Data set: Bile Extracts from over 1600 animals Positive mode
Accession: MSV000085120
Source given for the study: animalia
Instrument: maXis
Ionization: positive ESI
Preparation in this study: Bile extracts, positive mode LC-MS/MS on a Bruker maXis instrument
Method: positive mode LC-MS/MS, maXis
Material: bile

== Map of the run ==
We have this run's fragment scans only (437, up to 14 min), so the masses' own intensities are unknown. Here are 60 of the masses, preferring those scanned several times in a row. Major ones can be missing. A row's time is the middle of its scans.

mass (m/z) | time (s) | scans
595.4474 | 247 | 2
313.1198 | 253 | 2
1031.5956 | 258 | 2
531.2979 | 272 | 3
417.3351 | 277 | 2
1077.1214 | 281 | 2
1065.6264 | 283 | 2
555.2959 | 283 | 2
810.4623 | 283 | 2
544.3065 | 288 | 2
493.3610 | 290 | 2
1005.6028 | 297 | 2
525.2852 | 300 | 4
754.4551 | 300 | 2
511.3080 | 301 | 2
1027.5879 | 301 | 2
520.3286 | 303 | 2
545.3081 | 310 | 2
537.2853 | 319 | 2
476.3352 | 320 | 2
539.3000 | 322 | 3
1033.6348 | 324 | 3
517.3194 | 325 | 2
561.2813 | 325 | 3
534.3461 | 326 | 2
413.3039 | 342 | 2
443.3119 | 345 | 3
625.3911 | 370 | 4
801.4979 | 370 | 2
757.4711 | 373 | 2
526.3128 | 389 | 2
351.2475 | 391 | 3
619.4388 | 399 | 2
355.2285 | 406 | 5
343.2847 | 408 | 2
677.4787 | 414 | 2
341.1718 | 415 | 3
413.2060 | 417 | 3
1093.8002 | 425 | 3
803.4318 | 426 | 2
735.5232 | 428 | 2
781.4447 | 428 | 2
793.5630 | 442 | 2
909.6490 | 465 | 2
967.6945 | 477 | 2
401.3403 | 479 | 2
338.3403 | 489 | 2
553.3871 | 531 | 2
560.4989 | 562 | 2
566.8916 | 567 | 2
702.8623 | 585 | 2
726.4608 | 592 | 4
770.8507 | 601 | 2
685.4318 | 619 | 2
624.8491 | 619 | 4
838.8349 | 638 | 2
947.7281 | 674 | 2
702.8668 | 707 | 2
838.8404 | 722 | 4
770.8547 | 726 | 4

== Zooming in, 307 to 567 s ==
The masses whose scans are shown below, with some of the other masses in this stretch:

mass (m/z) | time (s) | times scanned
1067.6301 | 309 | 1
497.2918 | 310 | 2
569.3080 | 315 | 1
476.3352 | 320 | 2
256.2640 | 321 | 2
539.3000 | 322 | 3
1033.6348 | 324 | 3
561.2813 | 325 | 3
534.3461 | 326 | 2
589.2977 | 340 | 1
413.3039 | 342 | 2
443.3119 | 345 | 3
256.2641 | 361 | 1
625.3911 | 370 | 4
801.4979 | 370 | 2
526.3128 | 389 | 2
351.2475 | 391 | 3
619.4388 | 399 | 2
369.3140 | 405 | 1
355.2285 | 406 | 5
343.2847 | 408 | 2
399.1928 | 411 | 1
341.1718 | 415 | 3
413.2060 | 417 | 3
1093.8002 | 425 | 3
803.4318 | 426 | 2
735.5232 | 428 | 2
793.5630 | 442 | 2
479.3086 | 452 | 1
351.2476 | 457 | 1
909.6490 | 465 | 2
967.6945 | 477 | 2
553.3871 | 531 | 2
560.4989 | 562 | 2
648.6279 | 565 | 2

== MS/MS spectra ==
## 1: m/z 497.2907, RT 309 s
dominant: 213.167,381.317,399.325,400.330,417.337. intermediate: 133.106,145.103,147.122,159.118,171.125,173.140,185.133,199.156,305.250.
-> The ion is C27H45O6S+. Confidence 0.98. Class: Steroids and steroid derivatives.
Fragment ions: m/z 133.106 C7H17S+ | m/z 145.103 C8H17S+ | m/z 159.118 C9H19S+ | m/z 185.133 C14H17+ | m/z 213.167 C13H25S+ | m/z 381.317 C24H45OS+ (loss of C3O5) | m/z 399.325 C27H43O2+ (loss of H2O4S) | m/z 417.337 C27H45O3+ (loss of SO3)

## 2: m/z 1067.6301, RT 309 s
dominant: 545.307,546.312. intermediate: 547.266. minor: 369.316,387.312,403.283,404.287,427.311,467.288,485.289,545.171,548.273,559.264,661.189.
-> Best ion formula, uncertain: C52H97N2O16P2+. This ion alone may not settle the call. Much of the strong signal is not assigned to this ion.

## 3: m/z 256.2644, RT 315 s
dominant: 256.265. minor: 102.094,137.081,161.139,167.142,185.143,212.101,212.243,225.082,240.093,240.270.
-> Best ion formula, uncertain: C16H34NO+. A better scan would help confirm this.

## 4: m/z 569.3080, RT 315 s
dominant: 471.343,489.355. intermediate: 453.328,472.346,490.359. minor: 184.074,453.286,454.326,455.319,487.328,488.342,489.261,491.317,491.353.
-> Best ion formula, uncertain: C28H50NaO8S+. A better scan would help confirm this. Confidence 0.80.
Fragment ions: m/z 471.343 C28H48NaO4+ (loss of H2O4S) | m/z 489.355 C28H50NaO5+ (loss of SO3)

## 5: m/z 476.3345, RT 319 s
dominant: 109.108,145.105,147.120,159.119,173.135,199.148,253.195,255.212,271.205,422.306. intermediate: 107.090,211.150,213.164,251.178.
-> Mass differences fit 3 H2O to 422.306.

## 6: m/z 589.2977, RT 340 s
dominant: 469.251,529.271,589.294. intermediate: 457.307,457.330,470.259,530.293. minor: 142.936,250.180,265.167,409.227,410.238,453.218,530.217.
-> Best ion formula, uncertain: C30H46NaO10+. Confidence 0.54.
Fragment ions: m/z 469.251 C26H38NaO6+ (loss of C4H8O4) | m/z 589.294 precursor

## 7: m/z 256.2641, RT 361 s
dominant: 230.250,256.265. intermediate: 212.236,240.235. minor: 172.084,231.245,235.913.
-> Best ion formula, uncertain: C16H34NO+. A better scan would help confirm this.

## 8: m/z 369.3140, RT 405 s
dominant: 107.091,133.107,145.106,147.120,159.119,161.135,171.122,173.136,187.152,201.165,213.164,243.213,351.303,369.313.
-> The ion is C26H41O+. A better scan would help confirm this. Much of the strong signal is not assigned to this ion.

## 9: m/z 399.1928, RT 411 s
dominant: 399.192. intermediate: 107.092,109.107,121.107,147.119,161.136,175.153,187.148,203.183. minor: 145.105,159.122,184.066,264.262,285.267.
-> No confident match or formula.

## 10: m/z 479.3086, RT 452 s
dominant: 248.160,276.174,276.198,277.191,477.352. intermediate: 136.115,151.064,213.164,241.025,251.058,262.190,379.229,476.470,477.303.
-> Best ion formula, uncertain: C24H48O7P+. This ion alone may not settle the call.

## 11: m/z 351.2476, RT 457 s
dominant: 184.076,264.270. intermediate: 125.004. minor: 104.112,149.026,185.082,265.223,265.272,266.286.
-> Ranked ion formulas (unconfirmed): C20H35N2OS+, score 0.10.

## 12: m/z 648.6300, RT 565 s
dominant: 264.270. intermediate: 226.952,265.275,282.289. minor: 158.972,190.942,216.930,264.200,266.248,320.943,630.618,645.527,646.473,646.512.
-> Best ion formula, uncertain: C42H82NO3+. Confidence 0.73.
Fragment ions: m/z 264.270 C18H34N+ | m/z 266.248 C17H32NO+ | m/z 630.618 C42H80NO2+ (loss of H2O)

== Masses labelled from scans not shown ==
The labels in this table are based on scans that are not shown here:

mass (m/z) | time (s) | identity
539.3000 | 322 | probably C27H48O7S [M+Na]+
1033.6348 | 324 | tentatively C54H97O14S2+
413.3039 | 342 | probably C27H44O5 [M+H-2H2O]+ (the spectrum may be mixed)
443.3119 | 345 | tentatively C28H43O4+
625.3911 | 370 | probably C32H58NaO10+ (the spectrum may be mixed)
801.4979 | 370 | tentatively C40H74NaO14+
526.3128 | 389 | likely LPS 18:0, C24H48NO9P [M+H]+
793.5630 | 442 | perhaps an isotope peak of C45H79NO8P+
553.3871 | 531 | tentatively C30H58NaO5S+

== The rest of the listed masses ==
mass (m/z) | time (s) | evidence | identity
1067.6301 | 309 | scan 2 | tentatively C52H97N2O16P2+ (the spectrum may be mixed)
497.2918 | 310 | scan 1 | C27H45O6S+
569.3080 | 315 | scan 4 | tentatively C28H50NaO8S+
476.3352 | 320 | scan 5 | unknown
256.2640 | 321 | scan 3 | tentatively C16H34NO+
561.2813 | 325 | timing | probably [M+2Na-H]+ of the molecule that gives 539.3000 (C27H48O7S)
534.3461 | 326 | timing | probably [M+NH4]+ of the molecule that gives 539.3000 (C27H48O7S)
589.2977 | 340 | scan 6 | tentatively C30H46NaO10+
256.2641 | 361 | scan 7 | tentatively C16H34NO+
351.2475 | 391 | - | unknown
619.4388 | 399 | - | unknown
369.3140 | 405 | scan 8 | probably C26H41O+ (the spectrum may be mixed)
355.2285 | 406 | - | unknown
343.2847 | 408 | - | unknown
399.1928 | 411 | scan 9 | unknown
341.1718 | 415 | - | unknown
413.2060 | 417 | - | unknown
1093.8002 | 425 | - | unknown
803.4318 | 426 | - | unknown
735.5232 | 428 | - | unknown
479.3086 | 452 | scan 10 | tentatively C24H48O7P+
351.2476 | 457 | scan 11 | unknown
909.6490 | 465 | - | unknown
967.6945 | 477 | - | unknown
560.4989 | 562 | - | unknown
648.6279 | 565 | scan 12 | tentatively C42H82NO3+

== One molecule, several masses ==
- At 322 s, 3 masses probably come from one molecule, C27H48O7S: 539.3000 [M+Na]+, 534.3461 [M+NH4]+ and 561.2813 [M+2Na-H]+.